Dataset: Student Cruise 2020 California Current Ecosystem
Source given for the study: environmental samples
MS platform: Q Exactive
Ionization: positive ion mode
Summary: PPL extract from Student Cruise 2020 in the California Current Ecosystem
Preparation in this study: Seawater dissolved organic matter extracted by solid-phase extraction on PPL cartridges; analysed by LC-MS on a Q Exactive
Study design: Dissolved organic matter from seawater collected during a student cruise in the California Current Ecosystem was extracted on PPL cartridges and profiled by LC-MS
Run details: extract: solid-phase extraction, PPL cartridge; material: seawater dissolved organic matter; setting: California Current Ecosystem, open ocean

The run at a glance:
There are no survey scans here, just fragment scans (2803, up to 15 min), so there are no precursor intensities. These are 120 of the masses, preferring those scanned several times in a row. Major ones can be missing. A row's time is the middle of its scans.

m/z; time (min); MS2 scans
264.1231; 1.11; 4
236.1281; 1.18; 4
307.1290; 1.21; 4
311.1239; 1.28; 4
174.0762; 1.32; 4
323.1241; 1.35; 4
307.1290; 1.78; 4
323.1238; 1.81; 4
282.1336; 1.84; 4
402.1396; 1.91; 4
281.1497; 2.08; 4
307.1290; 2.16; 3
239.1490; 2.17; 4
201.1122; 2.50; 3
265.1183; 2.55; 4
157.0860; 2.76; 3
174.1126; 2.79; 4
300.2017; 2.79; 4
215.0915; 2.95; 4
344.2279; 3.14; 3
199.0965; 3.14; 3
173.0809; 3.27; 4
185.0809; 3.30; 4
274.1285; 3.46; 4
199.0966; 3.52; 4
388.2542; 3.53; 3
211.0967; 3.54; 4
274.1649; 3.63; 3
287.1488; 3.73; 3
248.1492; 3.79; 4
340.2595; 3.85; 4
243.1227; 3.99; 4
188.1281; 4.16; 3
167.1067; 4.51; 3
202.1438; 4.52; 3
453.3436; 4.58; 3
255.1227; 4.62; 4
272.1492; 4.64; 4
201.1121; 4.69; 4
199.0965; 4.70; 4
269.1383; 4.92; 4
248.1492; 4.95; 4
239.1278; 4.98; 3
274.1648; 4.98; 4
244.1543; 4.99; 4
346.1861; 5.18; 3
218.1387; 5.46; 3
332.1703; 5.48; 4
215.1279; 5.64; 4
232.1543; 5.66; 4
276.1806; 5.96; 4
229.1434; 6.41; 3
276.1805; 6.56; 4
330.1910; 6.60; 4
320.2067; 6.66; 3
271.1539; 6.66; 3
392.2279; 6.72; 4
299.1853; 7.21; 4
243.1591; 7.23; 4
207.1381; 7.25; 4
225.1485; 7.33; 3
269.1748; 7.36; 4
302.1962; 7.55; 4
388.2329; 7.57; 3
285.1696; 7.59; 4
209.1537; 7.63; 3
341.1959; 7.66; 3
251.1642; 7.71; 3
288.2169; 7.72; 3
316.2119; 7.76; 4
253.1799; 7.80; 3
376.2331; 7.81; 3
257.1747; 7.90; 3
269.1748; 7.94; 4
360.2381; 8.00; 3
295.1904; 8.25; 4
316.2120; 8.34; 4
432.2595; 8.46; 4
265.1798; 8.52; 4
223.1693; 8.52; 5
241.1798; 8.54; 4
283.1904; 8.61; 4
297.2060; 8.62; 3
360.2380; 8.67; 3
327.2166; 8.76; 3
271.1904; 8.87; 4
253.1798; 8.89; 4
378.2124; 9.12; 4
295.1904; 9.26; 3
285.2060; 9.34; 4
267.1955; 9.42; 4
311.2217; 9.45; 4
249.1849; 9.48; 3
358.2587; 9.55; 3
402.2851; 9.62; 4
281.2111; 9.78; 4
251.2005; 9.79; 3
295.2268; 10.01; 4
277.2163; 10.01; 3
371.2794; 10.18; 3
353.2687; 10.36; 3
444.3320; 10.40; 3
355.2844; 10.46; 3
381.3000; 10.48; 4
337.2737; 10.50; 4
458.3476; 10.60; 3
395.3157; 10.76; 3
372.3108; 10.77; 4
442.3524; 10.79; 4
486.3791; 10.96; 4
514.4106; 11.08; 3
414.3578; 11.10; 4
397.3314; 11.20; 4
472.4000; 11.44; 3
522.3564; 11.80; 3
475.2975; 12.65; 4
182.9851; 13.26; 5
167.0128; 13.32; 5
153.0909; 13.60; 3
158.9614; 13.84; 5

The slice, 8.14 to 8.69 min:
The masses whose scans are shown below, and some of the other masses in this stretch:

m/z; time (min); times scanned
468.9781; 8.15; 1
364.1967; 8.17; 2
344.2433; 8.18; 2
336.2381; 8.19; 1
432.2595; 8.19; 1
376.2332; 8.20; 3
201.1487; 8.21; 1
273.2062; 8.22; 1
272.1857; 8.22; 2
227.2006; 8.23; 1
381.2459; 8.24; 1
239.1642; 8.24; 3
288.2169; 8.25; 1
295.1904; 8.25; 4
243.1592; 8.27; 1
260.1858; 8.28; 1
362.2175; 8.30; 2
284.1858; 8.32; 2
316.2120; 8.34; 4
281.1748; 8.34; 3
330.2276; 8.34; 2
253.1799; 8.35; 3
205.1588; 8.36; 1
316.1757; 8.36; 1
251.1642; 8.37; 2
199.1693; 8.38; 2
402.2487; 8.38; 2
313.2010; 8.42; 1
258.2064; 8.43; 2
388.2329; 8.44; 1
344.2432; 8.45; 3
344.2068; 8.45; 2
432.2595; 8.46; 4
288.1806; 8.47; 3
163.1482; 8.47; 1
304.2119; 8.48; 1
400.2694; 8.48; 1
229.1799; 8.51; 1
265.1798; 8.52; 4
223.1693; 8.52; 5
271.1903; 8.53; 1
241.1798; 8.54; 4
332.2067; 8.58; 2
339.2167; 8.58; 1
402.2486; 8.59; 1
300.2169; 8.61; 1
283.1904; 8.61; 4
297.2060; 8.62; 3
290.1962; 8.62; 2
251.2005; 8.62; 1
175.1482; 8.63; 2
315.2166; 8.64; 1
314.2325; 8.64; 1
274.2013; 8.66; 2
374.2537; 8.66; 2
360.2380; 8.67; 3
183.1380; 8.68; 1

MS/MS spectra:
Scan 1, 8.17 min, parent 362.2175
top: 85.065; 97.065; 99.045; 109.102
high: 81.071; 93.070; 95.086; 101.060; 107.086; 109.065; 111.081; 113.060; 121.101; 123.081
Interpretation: Likely formula C17H28O7 ([M+NH4]+, ion C17H32NO7+). (p = 0.86).
Peak assignments:
  113.060 C6H9O2+
  111.081 C7H11O+
  109.102 C8H13+
  109.065 C7H9O+
  107.086 C8H11+
  101.060 C5H9O2+
  99.045 C5H7O2+
  97.065 C6H9O+
  95.086 C7H11+
  93.070 C7H9+
  85.065 C5H9O+
  81.071 C6H9+

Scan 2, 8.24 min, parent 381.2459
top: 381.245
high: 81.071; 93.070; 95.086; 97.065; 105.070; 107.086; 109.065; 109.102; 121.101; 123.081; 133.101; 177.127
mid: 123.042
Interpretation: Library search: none. Formula candidates: C22H37O3S+, score 0.51. If C22H37O3S+: peaks explained: 177.127 C12H17O+, 109.102 C8H13+, 109.065 C7H9O+, 107.086 C8H11+, 105.070 C8H9+, 97.065 C6H9O+, 95.086 C7H11+, 93.070 C7H9+, 81.071 C6H9+.

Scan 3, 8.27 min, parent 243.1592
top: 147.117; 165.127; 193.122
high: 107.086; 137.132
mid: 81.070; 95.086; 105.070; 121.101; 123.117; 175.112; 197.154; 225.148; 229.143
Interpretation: Composition C13H23O4+; not identified further. (p = 1.00).
Peak assignments:
  229.143 C12H21O4+ (loss of CH2)
  225.148 C13H21O3+ (loss of H2O)
  197.154 C12H21O2+ (loss of CH2O2)
  193.122 C12H17O2+
  175.112 C12H15O+
  165.127 C11H17O+ (loss of C2H6O3)
  137.132 C10H17+ (loss of C3H6O4)
  107.086 C8H11+ (loss of C5H12O4)
  105.070 C8H9+
  95.086 C7H11+ (loss of C6H12O4)
  81.070 C6H9+ (loss of C7H14O4)

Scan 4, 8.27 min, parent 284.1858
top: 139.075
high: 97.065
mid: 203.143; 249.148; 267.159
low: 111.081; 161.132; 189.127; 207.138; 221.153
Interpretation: Likely formula C15H22O4 ([M+NH4]+, ion C15H26NO4+). (p = 0.99).
Peak assignments:
  267.159 C15H23O4+ (loss of NH3)
  249.148 C15H21O3+ (loss of H2O + NH3)
  203.143 C14H19O+
  97.065 C6H9O+ (loss of C9H17NO3)

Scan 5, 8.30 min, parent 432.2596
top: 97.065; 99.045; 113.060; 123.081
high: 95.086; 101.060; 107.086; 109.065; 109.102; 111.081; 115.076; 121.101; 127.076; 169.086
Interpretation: Likely formula C21H34O8 ([M+NH4]+, ion C21H38NO8+). (p = 0.79).
Peak assignments:
  169.086 C9H13O3+
  127.076 C7H11O2+
  115.076 C6H11O2+
  113.060 C6H9O2+
  111.081 C7H11O+
  109.102 C8H13+
  109.065 C7H9O+
  107.086 C8H11+
  101.060 C5H9O2+
  99.045 C5H7O2+
  97.065 C6H9O+
  95.086 C7H11+

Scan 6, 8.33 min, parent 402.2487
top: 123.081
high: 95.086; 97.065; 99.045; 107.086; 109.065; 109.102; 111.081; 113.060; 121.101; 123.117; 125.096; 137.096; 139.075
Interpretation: Tentative composition C20H36NO7+. (p = 0.80).
Peak assignments:
  113.060 C6H9O2+
  111.081 C7H11O+
  109.102 C8H13+
  109.065 C7H9O+
  107.086 C8H11+
  99.045 C5H7O2+
  97.065 C6H9O+
  95.086 C7H11+

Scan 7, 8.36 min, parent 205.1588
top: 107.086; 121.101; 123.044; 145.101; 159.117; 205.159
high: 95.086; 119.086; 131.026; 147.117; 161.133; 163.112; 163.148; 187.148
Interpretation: Composition C14H21O+; not identified further. (p = 1.00).
Peak assignments:
  205.159 C14H21O+ precursor
  187.148 C14H19+ (loss of H2O)
  163.148 C12H19+ (loss of C2H2O)
  163.112 C11H15O+ (loss of C3H6)
  161.133 C12H17+ (loss of C2H4O)
  159.117 C12H15+ (loss of C2H6O)
  145.101 C11H13+ (loss of C3H8O)
  119.086 C9H11+ (loss of C5H10O)
  107.086 C8H11+ (loss of C6H10O)
  95.086 C7H11+ (loss of C7H10O)

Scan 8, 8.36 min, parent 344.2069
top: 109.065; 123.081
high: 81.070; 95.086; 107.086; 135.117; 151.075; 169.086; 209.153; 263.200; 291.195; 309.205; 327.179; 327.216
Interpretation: Likely formula C17H26O6 ([M+NH4]+, ion C17H30NO6+). (p = 0.86).
Peak assignments:
  209.153 C13H21O2+ (loss of C4H9NO4)
  169.086 C9H13O3+ (loss of C8H17NO3)
  151.075 C9H11O2+ (loss of C8H19NO4)
  109.065 C7H9O+
  107.086 C8H11+
  95.086 C7H11+
  81.070 C6H9+

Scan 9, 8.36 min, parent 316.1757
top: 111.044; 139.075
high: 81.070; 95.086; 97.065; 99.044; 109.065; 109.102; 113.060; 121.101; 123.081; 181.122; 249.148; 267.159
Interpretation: Likely formula C15H22O6 ([M+NH4]+, ion C15H26NO6+). (p = 0.85).
Peak assignments:
  181.122 C11H17O2+ (loss of C4H9NO4)
  113.060 C6H9O2+
  111.044 C6H7O2+
  109.102 C8H13+
  109.065 C7H9O+
  99.044 C5H7O2+
  97.065 C6H9O+
  95.086 C7H11+
  81.070 C6H9+

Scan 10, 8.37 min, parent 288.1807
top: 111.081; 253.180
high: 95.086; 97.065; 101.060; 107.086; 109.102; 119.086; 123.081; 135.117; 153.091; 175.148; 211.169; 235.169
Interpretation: Likely formula C14H22O5 ([M+NH4]+, ion C14H26NO5+). A better scan would help confirm this. (p = 0.80).
Peak assignments:
  211.169 C13H23O2+ (loss of CH3NO3)
  175.148 C13H19+
  153.091 C9H13O2+ (loss of C5H13NO3)
  119.086 C9H11+
  111.081 C7H11O+ (loss of C7H15NO4)
  109.102 C8H13+ (loss of C6H13NO5)
  107.086 C8H11+ (loss of C6H15NO5)
  101.060 C5H9O2+ (loss of C9H17NO3)
  97.065 C6H9O+ (loss of C8H17NO4)
  95.086 C7H11+ (loss of C7H15NO5)

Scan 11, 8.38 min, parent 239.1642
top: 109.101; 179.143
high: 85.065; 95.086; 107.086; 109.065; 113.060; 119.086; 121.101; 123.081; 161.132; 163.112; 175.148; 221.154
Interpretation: Likely formula C14H22O3 ([M+H]+, ion C14H23O3+). (p = 0.83).
Peak assignments:
  221.154 C14H21O2+ (loss of H2O)
  179.143 C12H19O+ (loss of C2H4O2)
  175.148 C13H19+ (loss of CH2O2 + H2O)
  163.112 C11H15O+ (loss of C3H8O2)
  161.132 C12H17+ (loss of C2H6O3)
  119.086 C9H11+ (loss of C5H12O3)
  113.060 C6H9O2+ (loss of C8H14O)
  109.101 C8H13+ (loss of C6H10O3)
  109.065 C7H9O+ (loss of C7H14O2)
  107.086 C8H11+ (loss of C6H12O3)
  95.086 C7H11+ (loss of C7H12O3)
  85.065 C5H9O+ (loss of C9H14O2)

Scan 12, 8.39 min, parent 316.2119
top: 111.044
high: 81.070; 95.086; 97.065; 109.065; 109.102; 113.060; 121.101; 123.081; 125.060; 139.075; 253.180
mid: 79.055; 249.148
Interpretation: Composition C16H30NO5+; not identified further. (p = 1.00).
Peak assignments:
  253.180 C15H25O3+ (loss of CH5NO2)
  249.148 C15H21O3+
  125.060 C7H9O2+ (loss of C9H21NO3)
  113.060 C6H9O2+
  111.044 C6H7O2+
  109.102 C8H13+
  109.065 C7H9O+
  97.065 C6H9O+
  95.086 C7H11+
  81.070 C6H9+
  79.055 C6H7+

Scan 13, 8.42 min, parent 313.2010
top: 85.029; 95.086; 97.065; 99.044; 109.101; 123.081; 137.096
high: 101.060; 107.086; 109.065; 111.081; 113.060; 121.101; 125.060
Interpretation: Composition C17H29O5+; not identified further. (p = 0.98).
Peak assignments:
  125.060 C7H9O2+ (loss of C10H20O3)
  113.060 C6H9O2+
  111.081 C7H11O+
  109.101 C8H13+
  109.065 C7H9O+
  107.086 C8H11+
  101.060 C5H9O2+
  99.044 C5H7O2+
  97.065 C6H9O+
  95.086 C7H11+
  85.029 C4H5O2+

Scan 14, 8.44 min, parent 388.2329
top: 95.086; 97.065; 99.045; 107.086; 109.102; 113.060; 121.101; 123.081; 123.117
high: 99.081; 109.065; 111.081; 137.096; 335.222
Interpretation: Tentative composition C19H34NO7+. (p = 0.80).
Peak assignments:
  113.060 C6H9O2+
  111.081 C7H11O+
  109.102 C8H13+
  109.065 C7H9O+
  107.086 C8H11+
  99.081 C6H11O+
  99.045 C5H7O2+
  97.065 C6H9O+
  95.086 C7H11+

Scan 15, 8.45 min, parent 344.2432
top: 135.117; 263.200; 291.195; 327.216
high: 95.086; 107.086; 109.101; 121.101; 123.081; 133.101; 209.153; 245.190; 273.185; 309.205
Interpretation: Likely formula C18H30O5 ([M+NH4]+, ion C18H34NO5+). (p = 0.96).
Peak assignments:
  273.185 C18H25O2+
  263.200 C17H27O2+
  245.190 C17H25O+
  209.153 C13H21O2+ (loss of C5H13NO3)
  109.101 C8H13+
  107.086 C8H11+
  95.086 C7H11+

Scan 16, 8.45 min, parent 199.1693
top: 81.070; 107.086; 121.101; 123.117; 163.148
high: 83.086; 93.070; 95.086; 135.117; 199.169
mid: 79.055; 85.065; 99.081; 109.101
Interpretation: Composition C12H23O2+; not identified further. (p = 1.00).
Peak assignments:
  199.169 C12H23O2+ precursor
  163.148 C12H19+ (loss of 2 H2O)
  109.101 C8H13+ (loss of C4H10O2)
  107.086 C8H11+
  99.081 C6H11O+ (loss of C6H12O)
  95.086 C7H11+ (loss of C5H12O2)
  93.070 C7H9+
  85.065 C5H9O+ (loss of C7H14O)
  83.086 C6H11+ (loss of C6H12O2)
  81.070 C6H9+ (loss of C6H14O2)
  79.055 C6H7+

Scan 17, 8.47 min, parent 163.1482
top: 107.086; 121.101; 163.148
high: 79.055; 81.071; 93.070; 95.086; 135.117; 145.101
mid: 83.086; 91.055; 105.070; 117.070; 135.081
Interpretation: Composition C12H19+; not identified further. (p = 1.00).
Peak assignments:
  163.148 C12H19+ precursor
  107.086 C8H11+ (loss of C4H8)
  105.070 C8H9+ (loss of C4H10)
  95.086 C7H11+ (loss of C5H8)
  93.070 C7H9+ (loss of C5H10)
  91.055 C7H7+ (loss of C5H12)
  83.086 C6H11+ (loss of C6H8)
  81.071 C6H9+ (loss of C6H10)
  79.055 C6H7+ (loss of C6H12)

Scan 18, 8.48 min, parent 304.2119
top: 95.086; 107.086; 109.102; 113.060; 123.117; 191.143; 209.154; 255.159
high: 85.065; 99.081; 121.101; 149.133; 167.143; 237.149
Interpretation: Composition C15H30NO5+; not identified further. (p = 1.00).
Peak assignments:
  255.159 C14H23O4+
  237.149 C14H21O3+
  209.154 C13H21O2+
  191.143 C13H19O+
  167.143 C11H19O+ (loss of C4H11NO4)
  149.133 C11H17+
  113.060 C6H9O2+ (loss of C9H21NO3)
  109.102 C8H13+ (loss of C7H17NO5)
  107.086 C8H11+
  99.081 C6H11O+
  95.086 C7H11+
  85.065 C5H9O+

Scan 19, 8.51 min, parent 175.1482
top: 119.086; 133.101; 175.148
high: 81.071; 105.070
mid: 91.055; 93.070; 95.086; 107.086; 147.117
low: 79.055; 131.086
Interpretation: Composition C13H19+; not identified further. (p = 1.00).
Peak assignments:
  175.148 C13H19+ precursor
  119.086 C9H11+ (loss of C4H8)
  107.086 C8H11+ (loss of C5H8)
  105.070 C8H9+ (loss of C5H10)
  95.086 C7H11+ (loss of C6H8)
  93.070 C7H9+ (loss of C6H10)
  91.055 C7H7+ (loss of C6H12)
  81.071 C6H9+ (loss of C7H10)

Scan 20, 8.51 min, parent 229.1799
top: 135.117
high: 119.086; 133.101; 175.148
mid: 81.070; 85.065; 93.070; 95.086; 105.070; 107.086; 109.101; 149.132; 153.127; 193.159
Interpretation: Likely formula C13H24O3 ([M+H]+, ion C13H25O3+). (p = 0.94).
Peak assignments:
  193.159 C13H21O+ (loss of 2 H2O)
  175.148 C13H19+ (loss of 3 H2O)
  153.127 C10H17O+ (loss of C3H8O2)
  149.132 C11H17+
  119.086 C9H11+
  109.101 C8H13+ (loss of C5H12O3)
  107.086 C8H11+
  105.070 C8H9+
  95.086 C7H11+ (loss of C6H14O3)
  93.070 C7H9+
  85.065 C5H9O+ (loss of C8H16O2)
  81.070 C6H9+ (loss of C7H16O3)

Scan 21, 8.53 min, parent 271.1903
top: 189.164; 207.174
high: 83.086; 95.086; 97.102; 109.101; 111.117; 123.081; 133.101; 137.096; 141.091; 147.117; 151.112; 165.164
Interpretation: Composition C15H27O4+; not identified further. (p = 1.00).
Peak assignments:
  207.174 C14H23O+ (loss of CH2O2 + H2O)
  189.164 C14H21+
  165.164 C12H21+ (loss of C3H6O4)
  151.112 C10H15O+ (loss of C5H12O3)
  141.091 C8H13O2+ (loss of C7H14O2)
  111.117 C8H15+ (loss of C7H12O4)
  109.101 C8H13+ (loss of C7H14O4)
  97.102 C7H13+ (loss of C8H14O4)
  95.086 C7H11+ (loss of C8H16O4)
  83.086 C6H11+ (loss of C9H16O4)

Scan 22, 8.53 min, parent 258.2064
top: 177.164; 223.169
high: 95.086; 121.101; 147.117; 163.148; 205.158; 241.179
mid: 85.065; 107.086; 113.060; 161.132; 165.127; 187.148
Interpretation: Likely formula C14H24O3 ([M+NH4]+, ion C14H28NO3+). (p = 0.97).
Peak assignments:
  205.158 C14H21O+ (loss of 2 H2O + NH3)
  187.148 C14H19+
  177.164 C13H21+
  165.127 C11H17O+
  163.148 C12H19+
  161.132 C12H17+
  113.060 C6H9O2+ (loss of C8H19NO)
  107.086 C8H11+
  95.086 C7H11+ (loss of C7H17NO3)
  85.065 C5H9O+ (loss of C9H19NO2)

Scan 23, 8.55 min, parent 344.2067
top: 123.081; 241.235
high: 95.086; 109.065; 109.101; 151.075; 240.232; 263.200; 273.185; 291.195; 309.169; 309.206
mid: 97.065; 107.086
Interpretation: Composition C17H30NO6+; not identified further. A better scan would help confirm this. (p = 0.92).
Peak assignments:
  151.075 C9H11O2+ (loss of C8H19NO4)
  109.101 C8H13+
  109.065 C7H9O+
  107.086 C8H11+
  97.065 C6H9O+
  95.086 C7H11+

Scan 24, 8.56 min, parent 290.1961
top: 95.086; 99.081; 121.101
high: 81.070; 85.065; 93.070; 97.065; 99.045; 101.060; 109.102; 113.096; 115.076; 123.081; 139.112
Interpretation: Composition C14H28NO5+; not identified further. (p = 0.99).
Peak assignments:
  139.112 C9H15O+ (loss of C5H13NO4)
  115.076 C6H11O2+ (loss of C8H17NO3)
  113.096 C7H13O+ (loss of C7H15NO4)
  109.102 C8H13+ (loss of C6H15NO5)
  101.060 C5H9O2+ (loss of C9H19NO3)
  99.081 C6H11O+ (loss of C8H17NO4)
  99.045 C5H7O2+ (loss of C9H21NO3)
  97.065 C6H9O+ (loss of C8H19NO4)
  95.086 C7H11+ (loss of C7H17NO5)
  93.070 C7H9+
  85.065 C5H9O+
  81.070 C6H9+

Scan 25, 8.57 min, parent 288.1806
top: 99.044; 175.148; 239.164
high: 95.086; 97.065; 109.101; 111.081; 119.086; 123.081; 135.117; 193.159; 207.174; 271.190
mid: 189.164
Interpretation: Tentative composition C14H26NO5+. (p = 0.82).
Peak assignments:
  193.159 C13H21O+ (loss of CH5NO4)
  175.148 C13H19+
  119.086 C9H11+
  111.081 C7H11O+ (loss of C7H15NO4)
  109.101 C8H13+ (loss of C6H13NO5)
  99.044 C5H7O2+ (loss of C9H19NO3)
  97.065 C6H9O+ (loss of C8H17NO4)
  95.086 C7H11+ (loss of C7H15NO5)

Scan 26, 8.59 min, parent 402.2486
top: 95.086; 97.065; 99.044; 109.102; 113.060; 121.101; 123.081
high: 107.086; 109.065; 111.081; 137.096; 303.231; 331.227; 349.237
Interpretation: Likely formula C20H32O7 ([M+NH4]+, ion C20H36NO7+). A better scan would help confirm this. (p = 0.90).
Peak assignments:
  113.060 C6H9O2+
  111.081 C7H11O+
  109.102 C8H13+
  109.065 C7H9O+
  107.086 C8H11+
  99.044 C5H7O2+
  97.065 C6H9O+
  95.086 C7H11+

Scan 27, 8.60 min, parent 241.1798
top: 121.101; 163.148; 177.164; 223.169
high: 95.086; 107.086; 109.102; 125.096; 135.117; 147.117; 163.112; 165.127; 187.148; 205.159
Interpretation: Likely formula C14H24O3 ([M+H]+, ion C14H25O3+). (p = 0.92).
Peak assignments:
  223.169 C14H23O2+ (loss of H2O)
  205.159 C14H21O+ (loss of 2 H2O)
  187.148 C14H19+ (loss of 3 H2O)
  177.164 C13H21+ (loss of CH2O2 + H2O)
  165.127 C11H17O+ (loss of C3H8O2)
  163.148 C12H19+ (loss of C2H6O3)
  163.112 C11H15O+
  109.102 C8H13+ (loss of C6H12O3)
  107.086 C8H11+ (loss of C6H14O3)
  95.086 C7H11+ (loss of C7H14O3)

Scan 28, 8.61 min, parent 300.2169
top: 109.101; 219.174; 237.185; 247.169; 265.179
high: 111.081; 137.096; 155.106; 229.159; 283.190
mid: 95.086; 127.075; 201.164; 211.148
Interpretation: Likely formula C16H26O4 ([M+NH4]+, ion C16H30NO4+). (p = 0.99).
Peak assignments:
  237.185 C15H25O2+ (loss of CH5NO2)
  229.159 C16H21O+
  219.174 C15H23O+
  211.148 C16H19+
  201.164 C15H21+
  155.106 C9H15O2+ (loss of C7H15NO2)
  127.075 C7H11O2+ (loss of C9H19NO2)
  111.081 C7H11O+ (loss of C9H19NO3)
  109.101 C8H13+ (loss of C8H17NO4)
  95.086 C7H11+

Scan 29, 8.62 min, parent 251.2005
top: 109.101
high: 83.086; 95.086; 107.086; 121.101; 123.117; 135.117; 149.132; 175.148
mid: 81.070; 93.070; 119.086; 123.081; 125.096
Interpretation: Composition C16H27O2+; not identified further. (p = 1.00).
Peak assignments:
  175.148 C13H19+ (loss of C3H8O2)
  149.132 C11H17+ (loss of C5H10O2)
  119.086 C9H11+ (loss of C7H16O2)
  109.101 C8H13+ (loss of C8H14O2)
  107.086 C8H11+ (loss of C8H16O2)
  95.086 C7H11+ (loss of C9H16O2)
  93.070 C7H9+ (loss of C9H18O2)
  83.086 C6H11+ (loss of C10H16O2)
  81.070 C6H9+ (loss of C10H18O2)

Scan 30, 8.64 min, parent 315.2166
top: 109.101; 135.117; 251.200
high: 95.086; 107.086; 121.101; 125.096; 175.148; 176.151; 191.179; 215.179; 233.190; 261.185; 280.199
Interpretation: Likely formula C17H30O5 ([M+H]+, ion C17H31O5+). (p = 0.90).
Peak assignments:
  261.185 C17H25O2+ (loss of 3 H2O)
  251.200 C16H27O2+ (loss of CH2O2 + H2O)
  233.190 C16H25O+
  215.179 C16H23+
  191.179 C14H23+ (loss of C3H8O5)
  109.101 C8H13+
  107.086 C8H11+
  95.086 C7H11+

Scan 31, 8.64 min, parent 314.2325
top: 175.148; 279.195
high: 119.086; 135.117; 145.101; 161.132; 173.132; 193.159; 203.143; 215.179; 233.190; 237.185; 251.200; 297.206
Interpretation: Likely formula C17H28O4 ([M+NH4]+, ion C17H32NO4+). (p = 0.95).
Peak assignments:
  237.185 C15H25O2+ (loss of C2H7NO2)
  233.190 C16H25O+
  215.179 C16H23+
  203.143 C14H19O+
  193.159 C13H21O+ (loss of C4H11NO3)
  161.132 C12H17+
  145.101 C11H13+
  119.086 C9H11+

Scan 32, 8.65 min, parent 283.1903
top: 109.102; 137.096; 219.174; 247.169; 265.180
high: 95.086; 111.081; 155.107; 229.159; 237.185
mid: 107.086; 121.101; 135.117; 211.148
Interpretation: Comes out with scan 28, and together they fit one molecule, C16H26O4, as [M+NH4]+ there and [M+H]+ here. That would make the ion C16H27O4+.
Peak assignments:
  265.180 C16H25O3+ (loss of H2O)
  247.169 C16H23O2+ (loss of 2 H2O)
  237.185 C15H25O2+ (loss of CH2O2)
  229.159 C16H21O+ (loss of 3 H2O)
  219.174 C15H23O+ (loss of CH2O2 + H2O)
  211.148 C16H19+
  155.107 C9H15O2+ (loss of C7H12O2)
  111.081 C7H11O+ (loss of C9H16O3)
  109.102 C8H13+ (loss of C8H14O4)
  107.086 C8H11+ (loss of C8H16O4)
  95.086 C7H11+ (loss of C9H16O4)

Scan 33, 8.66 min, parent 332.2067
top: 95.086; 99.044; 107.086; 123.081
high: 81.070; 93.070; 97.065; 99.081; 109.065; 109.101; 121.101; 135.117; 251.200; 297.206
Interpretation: Likely formula C16H26O6 ([M+NH4]+, ion C16H30NO6+). (p = 0.86).
Peak assignments:
  109.101 C8H13+
  109.065 C7H9O+
  107.086 C8H11+
  99.081 C6H11O+
  99.044 C5H7O2+
  97.065 C6H9O+
  95.086 C7H11+
  93.070 C7H9+
  81.070 C6H9+

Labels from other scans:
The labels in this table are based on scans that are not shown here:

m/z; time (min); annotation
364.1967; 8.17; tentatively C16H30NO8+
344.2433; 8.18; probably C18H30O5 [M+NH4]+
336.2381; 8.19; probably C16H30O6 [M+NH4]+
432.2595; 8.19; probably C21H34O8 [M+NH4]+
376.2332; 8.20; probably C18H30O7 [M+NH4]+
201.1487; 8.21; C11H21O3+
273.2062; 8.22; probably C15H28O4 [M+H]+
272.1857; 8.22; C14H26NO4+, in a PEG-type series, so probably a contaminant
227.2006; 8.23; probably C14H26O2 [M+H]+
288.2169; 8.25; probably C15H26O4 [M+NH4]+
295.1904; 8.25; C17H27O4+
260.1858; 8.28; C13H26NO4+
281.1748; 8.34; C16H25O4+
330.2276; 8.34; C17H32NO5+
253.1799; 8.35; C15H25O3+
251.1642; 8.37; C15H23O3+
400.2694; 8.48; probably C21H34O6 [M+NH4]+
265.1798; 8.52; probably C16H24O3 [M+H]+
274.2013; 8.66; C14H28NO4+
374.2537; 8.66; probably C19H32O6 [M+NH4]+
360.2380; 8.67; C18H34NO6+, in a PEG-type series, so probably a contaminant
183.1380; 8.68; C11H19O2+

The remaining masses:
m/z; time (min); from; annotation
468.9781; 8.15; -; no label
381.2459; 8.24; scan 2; no label
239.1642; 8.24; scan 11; probably C14H22O3 [M+H]+
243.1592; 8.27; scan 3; C13H23O4+
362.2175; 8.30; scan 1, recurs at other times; probably C17H28O7 [M+NH4]+ (perhaps background, or a peak's tail)
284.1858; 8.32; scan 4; probably C15H22O4 [M+NH4]+
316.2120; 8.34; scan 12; C16H30NO5+, in a PEG-type series, so probably a contaminant
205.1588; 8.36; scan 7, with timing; probably [M+H-2H2O]+ of the molecule that gives 258.2064 (C14H24O3)
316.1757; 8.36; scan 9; probably C15H22O6 [M+NH4]+
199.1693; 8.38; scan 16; C12H23O2+
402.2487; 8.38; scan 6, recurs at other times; tentatively C20H36NO7+ (perhaps background, or a peak's tail)
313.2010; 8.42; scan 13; C17H29O5+, in a PEG-type series, so probably a contaminant
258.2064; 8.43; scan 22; probably C14H24O3 [M+NH4]+
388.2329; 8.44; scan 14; tentatively C19H34NO7+
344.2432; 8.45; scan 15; probably C18H30O5 [M+NH4]+
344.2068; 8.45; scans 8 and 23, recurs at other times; probably C17H26O6 [M+NH4]+ (perhaps background, or a peak's tail)
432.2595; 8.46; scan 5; probably C21H34O8 [M+NH4]+
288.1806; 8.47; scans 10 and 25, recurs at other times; probably C14H22O5 [M+NH4]+ (perhaps background, or a peak's tail)
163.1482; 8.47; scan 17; C12H19+
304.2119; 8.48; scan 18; C15H30NO5+
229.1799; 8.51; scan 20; probably C13H24O3 [M+H]+
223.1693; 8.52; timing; probably [M+H-H2O]+ of the molecule that gives 241.1798 (C14H24O3)
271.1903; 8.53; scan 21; C15H27O4+
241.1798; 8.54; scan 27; probably C14H24O3 [M+H]+
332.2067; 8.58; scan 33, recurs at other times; probably C16H26O6 [M+NH4]+ (perhaps background, or a peak's tail)
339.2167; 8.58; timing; probably [M+H-H2O]+ of the molecule that gives 374.2537 (C19H32O6)
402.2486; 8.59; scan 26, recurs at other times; probably C20H32O7 [M+NH4]+ (perhaps background, or a peak's tail)
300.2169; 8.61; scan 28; probably C16H26O4 [M+NH4]+
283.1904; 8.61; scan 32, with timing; probably [M+H]+ of the molecule that gives 300.2169 (C16H26O4)
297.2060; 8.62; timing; probably [M+H]+ of the molecule that gives 314.2325 (C17H28O4)
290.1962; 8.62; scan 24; C14H28NO5+
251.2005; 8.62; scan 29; C16H27O2+
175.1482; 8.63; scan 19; C13H19+
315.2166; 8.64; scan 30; probably C17H30O5 [M+H]+
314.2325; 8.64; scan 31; probably C17H28O4 [M+NH4]+

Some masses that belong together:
- At 8.43 min, 2 masses probably come from one molecule, C14H24O3: 258.2064 [M+NH4]+ and 205.1588 [M+H-2H2O]+.
- At 8.54 min, 2 masses probably come from one molecule, C14H24O3: 241.1798 [M+H]+ and 223.1693 [M+H-H2O]+.
- At 8.61 min, 2 masses probably come from one molecule, C16H26O4: 300.2169 [M+NH4]+ and 283.1904 [M+H]+.
- At 8.64 min, 2 masses probably come from one molecule, C17H28O4: 314.2325 [M+NH4]+ and 297.2060 [M+H]+.
- At 8.66 min, 2 masses probably come from one molecule, C19H32O6: 374.2537 [M+NH4]+ and 339.2167 [M+H-H2O]+.